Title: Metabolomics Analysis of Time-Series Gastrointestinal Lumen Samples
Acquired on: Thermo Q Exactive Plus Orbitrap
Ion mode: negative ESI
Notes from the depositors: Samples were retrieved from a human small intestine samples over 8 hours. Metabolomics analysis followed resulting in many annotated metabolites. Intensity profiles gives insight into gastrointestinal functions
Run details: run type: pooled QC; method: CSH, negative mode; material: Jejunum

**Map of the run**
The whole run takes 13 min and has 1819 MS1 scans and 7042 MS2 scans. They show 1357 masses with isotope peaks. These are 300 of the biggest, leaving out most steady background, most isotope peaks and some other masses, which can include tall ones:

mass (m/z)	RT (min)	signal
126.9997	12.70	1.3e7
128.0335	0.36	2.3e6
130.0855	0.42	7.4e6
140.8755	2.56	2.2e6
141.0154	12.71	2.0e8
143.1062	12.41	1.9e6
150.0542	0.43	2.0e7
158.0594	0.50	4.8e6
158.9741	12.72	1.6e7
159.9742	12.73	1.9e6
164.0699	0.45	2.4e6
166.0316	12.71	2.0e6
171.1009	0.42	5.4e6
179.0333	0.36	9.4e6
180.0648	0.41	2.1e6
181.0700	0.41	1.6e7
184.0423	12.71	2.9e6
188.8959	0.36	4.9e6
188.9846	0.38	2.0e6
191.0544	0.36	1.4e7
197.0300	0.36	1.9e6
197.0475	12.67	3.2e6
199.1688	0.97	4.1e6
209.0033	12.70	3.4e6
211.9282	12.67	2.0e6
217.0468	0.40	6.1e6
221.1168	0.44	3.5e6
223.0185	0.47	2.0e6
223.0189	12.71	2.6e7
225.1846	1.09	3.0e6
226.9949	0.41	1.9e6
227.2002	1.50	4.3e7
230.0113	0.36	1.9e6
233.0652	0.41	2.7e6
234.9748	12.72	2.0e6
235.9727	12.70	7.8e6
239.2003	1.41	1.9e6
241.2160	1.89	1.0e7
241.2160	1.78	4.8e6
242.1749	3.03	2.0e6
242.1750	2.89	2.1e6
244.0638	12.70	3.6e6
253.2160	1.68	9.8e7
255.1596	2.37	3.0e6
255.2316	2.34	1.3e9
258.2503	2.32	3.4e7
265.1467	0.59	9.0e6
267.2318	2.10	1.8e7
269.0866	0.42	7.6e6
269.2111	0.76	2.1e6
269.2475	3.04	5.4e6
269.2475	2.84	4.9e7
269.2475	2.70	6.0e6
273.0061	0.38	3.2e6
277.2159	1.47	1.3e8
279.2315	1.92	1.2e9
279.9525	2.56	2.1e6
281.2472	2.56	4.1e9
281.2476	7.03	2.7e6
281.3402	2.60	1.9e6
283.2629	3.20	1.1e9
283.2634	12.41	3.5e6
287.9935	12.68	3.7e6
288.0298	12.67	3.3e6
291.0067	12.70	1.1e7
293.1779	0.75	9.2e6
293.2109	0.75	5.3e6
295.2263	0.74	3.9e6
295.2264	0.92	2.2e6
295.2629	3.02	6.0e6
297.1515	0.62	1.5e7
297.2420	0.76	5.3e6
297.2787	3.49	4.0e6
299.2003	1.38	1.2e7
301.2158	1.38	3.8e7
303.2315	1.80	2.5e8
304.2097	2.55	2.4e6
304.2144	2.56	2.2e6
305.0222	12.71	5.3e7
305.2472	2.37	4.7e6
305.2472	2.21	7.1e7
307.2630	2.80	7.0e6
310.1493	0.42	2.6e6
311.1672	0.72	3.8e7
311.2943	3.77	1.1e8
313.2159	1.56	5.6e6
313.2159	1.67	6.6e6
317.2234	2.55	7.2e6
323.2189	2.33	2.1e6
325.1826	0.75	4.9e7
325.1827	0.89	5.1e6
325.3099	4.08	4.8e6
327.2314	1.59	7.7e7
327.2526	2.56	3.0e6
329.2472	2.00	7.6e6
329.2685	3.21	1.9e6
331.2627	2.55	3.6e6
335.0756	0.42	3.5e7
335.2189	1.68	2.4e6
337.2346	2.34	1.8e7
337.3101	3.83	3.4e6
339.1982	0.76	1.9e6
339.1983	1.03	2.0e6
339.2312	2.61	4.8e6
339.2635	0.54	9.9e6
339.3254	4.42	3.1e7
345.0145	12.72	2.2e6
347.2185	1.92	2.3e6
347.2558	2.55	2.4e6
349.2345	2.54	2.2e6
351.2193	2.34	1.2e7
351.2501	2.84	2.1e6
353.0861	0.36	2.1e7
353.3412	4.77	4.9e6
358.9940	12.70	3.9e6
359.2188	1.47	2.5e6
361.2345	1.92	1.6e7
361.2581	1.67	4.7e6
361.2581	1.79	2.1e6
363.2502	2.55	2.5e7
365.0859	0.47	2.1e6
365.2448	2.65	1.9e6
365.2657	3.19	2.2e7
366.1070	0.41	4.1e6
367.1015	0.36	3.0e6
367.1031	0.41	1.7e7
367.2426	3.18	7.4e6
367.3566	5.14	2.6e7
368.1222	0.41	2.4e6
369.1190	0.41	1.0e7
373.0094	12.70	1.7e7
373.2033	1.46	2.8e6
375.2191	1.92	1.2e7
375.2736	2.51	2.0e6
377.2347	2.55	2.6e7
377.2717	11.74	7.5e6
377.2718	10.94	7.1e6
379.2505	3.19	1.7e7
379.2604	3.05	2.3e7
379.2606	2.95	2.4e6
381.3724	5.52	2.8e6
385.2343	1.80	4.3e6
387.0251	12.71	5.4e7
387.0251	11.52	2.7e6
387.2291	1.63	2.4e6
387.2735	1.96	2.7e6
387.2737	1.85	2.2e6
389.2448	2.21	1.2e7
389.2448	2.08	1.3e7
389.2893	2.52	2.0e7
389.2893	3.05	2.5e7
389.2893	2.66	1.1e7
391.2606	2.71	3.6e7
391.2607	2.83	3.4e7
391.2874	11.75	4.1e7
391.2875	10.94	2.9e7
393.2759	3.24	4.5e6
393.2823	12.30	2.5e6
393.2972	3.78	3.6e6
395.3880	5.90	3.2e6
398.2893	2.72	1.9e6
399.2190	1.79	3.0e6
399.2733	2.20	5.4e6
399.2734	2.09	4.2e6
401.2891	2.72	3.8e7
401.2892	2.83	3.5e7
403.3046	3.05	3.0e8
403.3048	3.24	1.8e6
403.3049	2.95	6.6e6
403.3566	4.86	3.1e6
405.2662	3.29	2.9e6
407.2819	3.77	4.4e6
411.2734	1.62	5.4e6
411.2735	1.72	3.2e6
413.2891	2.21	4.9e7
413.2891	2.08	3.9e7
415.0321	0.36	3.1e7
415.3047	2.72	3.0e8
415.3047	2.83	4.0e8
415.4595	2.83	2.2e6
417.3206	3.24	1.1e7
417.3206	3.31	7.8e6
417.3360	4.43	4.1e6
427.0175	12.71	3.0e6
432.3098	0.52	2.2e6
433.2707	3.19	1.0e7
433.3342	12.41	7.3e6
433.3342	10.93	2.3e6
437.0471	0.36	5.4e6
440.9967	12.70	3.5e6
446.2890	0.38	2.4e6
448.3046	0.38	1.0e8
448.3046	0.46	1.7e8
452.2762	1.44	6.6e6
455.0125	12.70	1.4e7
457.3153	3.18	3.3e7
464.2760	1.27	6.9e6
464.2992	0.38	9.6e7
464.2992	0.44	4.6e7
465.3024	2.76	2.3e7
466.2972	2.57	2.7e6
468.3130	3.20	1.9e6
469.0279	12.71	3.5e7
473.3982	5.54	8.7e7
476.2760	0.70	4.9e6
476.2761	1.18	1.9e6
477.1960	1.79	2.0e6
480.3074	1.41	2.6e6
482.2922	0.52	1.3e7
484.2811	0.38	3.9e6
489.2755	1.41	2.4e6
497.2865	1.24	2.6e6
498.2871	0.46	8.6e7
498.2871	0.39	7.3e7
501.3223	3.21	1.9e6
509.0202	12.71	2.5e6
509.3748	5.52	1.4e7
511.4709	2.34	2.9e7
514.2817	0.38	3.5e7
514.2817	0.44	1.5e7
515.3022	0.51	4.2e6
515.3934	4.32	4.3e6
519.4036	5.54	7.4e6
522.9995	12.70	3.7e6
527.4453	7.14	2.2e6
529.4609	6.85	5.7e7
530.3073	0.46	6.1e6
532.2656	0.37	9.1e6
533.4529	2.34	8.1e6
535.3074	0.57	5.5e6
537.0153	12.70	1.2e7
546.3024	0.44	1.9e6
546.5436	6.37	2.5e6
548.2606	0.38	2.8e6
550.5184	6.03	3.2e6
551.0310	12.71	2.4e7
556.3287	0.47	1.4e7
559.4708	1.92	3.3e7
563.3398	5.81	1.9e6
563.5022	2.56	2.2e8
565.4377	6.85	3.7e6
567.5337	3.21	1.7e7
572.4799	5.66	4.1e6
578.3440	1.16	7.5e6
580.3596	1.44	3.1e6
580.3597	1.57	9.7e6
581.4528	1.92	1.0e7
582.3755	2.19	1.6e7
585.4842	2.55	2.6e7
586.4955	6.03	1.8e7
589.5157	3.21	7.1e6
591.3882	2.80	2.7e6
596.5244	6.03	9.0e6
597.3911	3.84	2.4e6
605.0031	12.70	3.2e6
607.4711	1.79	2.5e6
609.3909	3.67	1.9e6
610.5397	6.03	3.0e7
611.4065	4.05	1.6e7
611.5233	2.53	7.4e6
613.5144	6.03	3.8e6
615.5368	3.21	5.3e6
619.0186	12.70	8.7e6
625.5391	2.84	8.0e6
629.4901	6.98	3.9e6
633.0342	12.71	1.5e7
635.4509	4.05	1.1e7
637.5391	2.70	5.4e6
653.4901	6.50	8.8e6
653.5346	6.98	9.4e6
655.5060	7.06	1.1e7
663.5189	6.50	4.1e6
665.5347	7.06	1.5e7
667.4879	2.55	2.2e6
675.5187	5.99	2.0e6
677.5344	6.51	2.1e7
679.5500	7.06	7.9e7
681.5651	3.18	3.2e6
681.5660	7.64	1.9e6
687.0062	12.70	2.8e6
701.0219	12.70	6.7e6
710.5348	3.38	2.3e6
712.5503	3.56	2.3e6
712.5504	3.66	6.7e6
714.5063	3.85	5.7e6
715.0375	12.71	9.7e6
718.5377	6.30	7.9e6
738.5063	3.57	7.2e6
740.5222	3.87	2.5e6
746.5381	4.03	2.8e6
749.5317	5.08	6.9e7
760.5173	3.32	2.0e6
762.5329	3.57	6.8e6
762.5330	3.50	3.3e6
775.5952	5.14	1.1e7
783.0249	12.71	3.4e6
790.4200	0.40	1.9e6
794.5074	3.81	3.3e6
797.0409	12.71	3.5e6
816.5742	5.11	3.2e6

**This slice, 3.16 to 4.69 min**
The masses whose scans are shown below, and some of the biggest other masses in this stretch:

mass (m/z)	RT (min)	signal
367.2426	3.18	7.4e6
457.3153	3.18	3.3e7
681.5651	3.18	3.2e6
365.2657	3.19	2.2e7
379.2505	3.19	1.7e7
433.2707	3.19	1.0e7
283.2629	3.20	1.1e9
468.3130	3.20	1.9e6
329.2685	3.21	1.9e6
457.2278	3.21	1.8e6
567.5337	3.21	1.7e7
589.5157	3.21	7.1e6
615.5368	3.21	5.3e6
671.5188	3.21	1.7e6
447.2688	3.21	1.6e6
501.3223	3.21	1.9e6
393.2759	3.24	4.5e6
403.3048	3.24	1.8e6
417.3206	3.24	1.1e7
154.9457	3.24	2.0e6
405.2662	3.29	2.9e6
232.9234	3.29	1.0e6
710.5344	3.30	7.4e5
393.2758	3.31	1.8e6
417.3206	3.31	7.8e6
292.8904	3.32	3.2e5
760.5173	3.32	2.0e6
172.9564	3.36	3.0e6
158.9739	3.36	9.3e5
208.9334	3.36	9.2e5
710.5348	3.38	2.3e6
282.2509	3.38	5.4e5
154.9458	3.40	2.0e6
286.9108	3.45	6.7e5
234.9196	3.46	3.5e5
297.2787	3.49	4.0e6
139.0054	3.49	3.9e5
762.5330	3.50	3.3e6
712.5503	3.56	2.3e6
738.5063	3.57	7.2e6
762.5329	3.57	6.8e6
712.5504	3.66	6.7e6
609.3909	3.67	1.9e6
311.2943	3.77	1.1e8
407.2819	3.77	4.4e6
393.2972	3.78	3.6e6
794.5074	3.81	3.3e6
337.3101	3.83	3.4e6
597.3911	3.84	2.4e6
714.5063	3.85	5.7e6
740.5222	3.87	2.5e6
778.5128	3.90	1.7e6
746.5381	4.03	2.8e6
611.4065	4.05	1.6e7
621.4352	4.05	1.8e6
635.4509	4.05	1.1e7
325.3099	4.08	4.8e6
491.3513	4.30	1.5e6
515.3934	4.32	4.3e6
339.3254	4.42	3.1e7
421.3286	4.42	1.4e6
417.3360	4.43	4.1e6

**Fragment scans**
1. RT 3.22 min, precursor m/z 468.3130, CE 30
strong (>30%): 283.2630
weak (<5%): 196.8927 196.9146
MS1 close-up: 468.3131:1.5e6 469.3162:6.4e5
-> Tentative formulas, best first: C26H46NO4S- 0.09.

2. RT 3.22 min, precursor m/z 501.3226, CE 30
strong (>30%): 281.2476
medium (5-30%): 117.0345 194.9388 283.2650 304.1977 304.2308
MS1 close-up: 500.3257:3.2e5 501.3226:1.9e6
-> Tentative composition C30H45O6-. This scan alone may not settle the call.
Fragment ions: m/z 281.2476 C18H33O2-; m/z 117.0345 C8H5O-

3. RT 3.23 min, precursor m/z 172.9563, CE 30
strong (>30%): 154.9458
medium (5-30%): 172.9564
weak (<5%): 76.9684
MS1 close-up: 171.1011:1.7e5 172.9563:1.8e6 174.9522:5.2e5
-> Tentative composition C7H3Cl2O-. May be an in-source fragment.

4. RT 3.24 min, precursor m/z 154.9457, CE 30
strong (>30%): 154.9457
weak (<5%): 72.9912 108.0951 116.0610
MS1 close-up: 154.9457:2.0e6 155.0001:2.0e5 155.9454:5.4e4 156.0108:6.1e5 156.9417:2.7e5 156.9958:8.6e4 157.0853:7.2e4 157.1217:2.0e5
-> Likely inorganic or metal-containing ion. This scan alone may not settle the call.

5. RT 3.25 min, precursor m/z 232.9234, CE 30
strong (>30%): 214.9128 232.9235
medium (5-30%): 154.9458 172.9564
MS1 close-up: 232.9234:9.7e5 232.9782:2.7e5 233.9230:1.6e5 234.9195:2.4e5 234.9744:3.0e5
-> Likely inorganic or metal-containing ion.

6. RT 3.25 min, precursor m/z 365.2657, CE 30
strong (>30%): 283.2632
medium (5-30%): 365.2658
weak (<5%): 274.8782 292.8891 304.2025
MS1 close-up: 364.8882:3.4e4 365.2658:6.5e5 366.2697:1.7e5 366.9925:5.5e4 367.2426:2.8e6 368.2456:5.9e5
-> Tentative formulas, best first: C20H36F3O2- 0.15.

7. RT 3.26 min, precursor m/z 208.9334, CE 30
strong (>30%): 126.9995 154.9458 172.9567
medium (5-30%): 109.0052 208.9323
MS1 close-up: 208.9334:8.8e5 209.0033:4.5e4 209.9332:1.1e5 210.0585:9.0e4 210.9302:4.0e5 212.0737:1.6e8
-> Tentative composition C7H4Cl3O-. This scan alone may not settle the call.

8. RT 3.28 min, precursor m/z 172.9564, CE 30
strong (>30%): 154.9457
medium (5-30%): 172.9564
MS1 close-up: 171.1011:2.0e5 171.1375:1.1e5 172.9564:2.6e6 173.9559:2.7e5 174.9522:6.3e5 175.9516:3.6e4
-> Tentative composition C7H3Cl2O-. May be an in-source fragment.

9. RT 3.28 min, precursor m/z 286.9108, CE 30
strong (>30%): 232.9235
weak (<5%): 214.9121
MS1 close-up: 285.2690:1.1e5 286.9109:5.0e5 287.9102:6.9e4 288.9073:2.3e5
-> Likely inorganic or metal-containing ion.

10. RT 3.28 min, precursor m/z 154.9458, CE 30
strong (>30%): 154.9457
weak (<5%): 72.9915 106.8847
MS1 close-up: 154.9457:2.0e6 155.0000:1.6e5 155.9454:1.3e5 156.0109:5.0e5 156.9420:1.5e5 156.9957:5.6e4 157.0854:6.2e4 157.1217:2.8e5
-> Likely inorganic or metal-containing ion. This scan alone may not settle the call.

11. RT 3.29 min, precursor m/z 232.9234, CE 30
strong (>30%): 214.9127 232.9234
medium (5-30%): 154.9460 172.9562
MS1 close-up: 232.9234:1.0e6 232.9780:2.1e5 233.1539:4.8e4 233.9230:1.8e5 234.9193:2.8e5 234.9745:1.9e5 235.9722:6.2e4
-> Likely inorganic or metal-containing ion.

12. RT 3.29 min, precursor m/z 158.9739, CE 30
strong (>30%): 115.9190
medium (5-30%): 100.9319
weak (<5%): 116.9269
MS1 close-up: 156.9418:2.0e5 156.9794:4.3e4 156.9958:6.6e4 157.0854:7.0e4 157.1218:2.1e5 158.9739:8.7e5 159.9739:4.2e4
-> Likely inorganic or metal-containing ion.

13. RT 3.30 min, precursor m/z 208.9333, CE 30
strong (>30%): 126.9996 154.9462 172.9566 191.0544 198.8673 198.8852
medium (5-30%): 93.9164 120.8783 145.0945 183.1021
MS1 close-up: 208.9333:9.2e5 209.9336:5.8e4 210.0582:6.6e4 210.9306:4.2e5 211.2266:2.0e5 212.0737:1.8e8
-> Likely inorganic or metal-containing ion.

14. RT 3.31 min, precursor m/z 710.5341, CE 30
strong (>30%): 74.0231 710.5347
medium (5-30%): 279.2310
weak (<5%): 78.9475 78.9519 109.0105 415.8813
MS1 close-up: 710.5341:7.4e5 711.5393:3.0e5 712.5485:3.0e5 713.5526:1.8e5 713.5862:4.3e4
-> Tentative composition C44H72NO6-. This scan alone may not settle the call.

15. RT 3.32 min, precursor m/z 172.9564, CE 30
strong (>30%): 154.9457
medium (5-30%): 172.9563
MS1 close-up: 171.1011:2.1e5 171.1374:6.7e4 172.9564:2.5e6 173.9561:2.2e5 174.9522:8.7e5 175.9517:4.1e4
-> Tentative composition C7H3Cl2O-. May be an in-source fragment.

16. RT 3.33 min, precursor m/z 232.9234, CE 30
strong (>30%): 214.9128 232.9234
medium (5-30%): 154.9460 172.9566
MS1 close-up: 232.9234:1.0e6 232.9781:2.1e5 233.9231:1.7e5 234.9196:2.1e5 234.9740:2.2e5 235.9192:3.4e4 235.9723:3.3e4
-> Likely inorganic or metal-containing ion.

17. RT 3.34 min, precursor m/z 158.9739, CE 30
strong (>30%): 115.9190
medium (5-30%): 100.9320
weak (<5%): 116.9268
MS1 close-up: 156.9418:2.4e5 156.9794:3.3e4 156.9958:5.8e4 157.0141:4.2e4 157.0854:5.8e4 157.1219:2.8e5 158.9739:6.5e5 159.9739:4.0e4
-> Likely inorganic or metal-containing ion.

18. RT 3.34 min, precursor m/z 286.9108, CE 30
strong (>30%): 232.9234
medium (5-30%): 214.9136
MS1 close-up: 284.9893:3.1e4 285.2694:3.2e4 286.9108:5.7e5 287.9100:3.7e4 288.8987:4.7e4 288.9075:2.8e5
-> Likely inorganic or metal-containing ion.

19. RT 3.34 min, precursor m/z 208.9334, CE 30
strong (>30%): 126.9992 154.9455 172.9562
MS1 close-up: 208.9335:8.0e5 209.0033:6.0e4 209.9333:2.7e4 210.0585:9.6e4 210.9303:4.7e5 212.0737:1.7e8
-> Likely formula C7H5Cl3O ([M-H]-, ion C7H4Cl3O-). This scan alone may not settle the call.
Fragment ions: m/z 172.9562 C7H3Cl2O- loss of HCl

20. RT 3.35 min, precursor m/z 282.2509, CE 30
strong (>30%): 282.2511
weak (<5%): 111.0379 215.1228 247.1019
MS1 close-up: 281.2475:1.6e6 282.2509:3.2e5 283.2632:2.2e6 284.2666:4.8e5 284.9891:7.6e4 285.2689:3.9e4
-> Tentative composition C18H33O2-. What was isolated is the M+1 isotope of that ion.

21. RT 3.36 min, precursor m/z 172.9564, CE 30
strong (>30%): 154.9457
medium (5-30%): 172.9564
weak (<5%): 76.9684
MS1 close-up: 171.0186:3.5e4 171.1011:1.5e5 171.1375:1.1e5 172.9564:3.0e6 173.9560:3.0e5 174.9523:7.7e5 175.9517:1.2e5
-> Tentative composition C7H3Cl2O-. May be an in-source fragment.

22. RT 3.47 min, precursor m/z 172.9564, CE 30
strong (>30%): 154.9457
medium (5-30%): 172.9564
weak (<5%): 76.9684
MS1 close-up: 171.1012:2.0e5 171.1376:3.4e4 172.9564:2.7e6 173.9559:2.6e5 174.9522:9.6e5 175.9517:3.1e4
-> Tentative composition C7H3Cl2O-. May be an in-source fragment.

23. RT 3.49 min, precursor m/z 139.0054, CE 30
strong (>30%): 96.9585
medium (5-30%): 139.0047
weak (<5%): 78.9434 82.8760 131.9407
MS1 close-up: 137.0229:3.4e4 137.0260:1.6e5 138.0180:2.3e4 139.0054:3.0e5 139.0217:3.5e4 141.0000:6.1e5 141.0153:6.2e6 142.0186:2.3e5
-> Likely inorganic or metal-containing ion.

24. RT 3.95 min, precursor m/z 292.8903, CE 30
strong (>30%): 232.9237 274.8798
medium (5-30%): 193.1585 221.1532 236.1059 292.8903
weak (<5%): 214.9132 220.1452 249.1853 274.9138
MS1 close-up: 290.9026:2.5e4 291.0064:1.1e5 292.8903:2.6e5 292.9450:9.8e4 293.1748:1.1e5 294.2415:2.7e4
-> Likely inorganic or metal-containing ion.

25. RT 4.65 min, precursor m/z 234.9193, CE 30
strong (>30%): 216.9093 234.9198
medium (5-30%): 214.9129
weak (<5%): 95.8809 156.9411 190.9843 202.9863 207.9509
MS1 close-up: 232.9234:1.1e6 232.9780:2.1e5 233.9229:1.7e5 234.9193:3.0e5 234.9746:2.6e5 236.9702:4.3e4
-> Likely inorganic or metal-containing ion. This scan alone may not settle the call.

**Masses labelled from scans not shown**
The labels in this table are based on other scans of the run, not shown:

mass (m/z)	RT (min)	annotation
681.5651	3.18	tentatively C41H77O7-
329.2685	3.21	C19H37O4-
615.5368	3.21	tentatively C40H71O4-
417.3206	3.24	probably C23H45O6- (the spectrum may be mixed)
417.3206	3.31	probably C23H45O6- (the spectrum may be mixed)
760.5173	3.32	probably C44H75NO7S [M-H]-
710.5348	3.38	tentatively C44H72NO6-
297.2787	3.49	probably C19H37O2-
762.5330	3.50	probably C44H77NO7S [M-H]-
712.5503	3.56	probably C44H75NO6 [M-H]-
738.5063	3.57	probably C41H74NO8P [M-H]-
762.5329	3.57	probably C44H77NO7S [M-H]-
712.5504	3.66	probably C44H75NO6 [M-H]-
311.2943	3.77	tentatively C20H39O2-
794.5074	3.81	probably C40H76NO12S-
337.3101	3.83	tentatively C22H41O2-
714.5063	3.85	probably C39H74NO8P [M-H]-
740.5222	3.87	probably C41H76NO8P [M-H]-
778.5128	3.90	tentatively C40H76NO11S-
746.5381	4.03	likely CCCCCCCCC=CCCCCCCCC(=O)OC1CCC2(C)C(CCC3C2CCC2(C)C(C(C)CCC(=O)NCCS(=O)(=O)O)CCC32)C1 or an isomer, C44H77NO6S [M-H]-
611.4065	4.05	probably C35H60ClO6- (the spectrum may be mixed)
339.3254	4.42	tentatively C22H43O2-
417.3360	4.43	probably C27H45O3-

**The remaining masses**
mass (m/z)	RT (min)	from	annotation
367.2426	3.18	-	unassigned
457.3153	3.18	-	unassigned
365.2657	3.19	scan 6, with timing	probably [M-H+CH3COONa]- of the molecule that gives 329.2685 (C18H36O2)
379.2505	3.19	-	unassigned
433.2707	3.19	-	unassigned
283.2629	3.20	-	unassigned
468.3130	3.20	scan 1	unassigned
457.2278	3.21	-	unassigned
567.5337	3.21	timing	probably [2M-H]- of the molecule that gives 329.2685 (C18H36O2)
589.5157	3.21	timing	probably [2M+Na-2H]- of the molecule that gives 329.2685 (C18H36O2)
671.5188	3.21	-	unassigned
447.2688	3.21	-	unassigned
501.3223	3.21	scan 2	tentatively C30H45O6-
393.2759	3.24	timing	probably [M+Cl]- of the molecule that gives 417.3206 (C21H42O4)
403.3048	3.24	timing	probably [M+HCOO]- of the molecule that gives 417.3206 (C21H42O4)
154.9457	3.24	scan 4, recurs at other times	probably an inorganic or metal-containing ion (perhaps background, or a peak's tail)
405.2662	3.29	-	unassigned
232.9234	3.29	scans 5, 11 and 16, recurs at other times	probably an inorganic or metal-containing ion (perhaps background, or a peak's tail)
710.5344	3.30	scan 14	tentatively C44H72NO6-
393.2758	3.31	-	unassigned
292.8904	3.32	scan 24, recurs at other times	probably an inorganic or metal-containing ion (perhaps background, or a peak's tail)
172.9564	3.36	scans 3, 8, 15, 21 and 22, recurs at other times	tentatively C7H3Cl2O- (perhaps background, or a peak's tail)
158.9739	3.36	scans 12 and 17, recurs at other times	probably an inorganic or metal-containing ion (perhaps background, or a peak's tail)
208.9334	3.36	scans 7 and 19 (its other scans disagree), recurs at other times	probably C7H5Cl3O [M-H]- (perhaps background, or a peak's tail)
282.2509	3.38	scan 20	perhaps an isotope peak of C18H33O2-
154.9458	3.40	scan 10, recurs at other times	probably an inorganic or metal-containing ion (perhaps background, or a peak's tail)
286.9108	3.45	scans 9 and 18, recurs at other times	probably an inorganic or metal-containing ion (perhaps background, or a peak's tail)
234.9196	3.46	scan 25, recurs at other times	probably an inorganic or metal-containing ion (perhaps background, or a peak's tail)
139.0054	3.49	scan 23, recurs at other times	probably an inorganic or metal-containing ion (perhaps background, or a peak's tail)
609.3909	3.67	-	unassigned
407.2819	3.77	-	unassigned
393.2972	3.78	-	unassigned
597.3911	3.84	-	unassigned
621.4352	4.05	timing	probably [M+HCOO]- of the molecule that gives 611.4065 (C35H60O6)
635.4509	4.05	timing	probably [M+CH3COO]- of the molecule that gives 611.4065 (C35H60O6)
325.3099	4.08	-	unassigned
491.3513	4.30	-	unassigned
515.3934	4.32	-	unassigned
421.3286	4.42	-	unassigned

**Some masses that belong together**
- At 3.21 min, 4 masses probably come from one molecule, C18H36O2: 329.2685 [M+HCOO]-, 365.2657 [M-H+CH3COONa]-, 567.5337 [2M-H]- and 589.5157 [2M+Na-2H]-.
- At 3.24 min, 3 masses probably come from one molecule, C21H42O4: 417.3206 [M+CH3COO]-, 403.3048 [M+HCOO]- and 393.2759 [M+Cl]-.
- At 4.05 min, 3 masses probably come from one molecule, C35H60O6: 611.4065 [M+Cl]-, 621.4352 [M+HCOO]- and 635.4509 [M+CH3COO]-.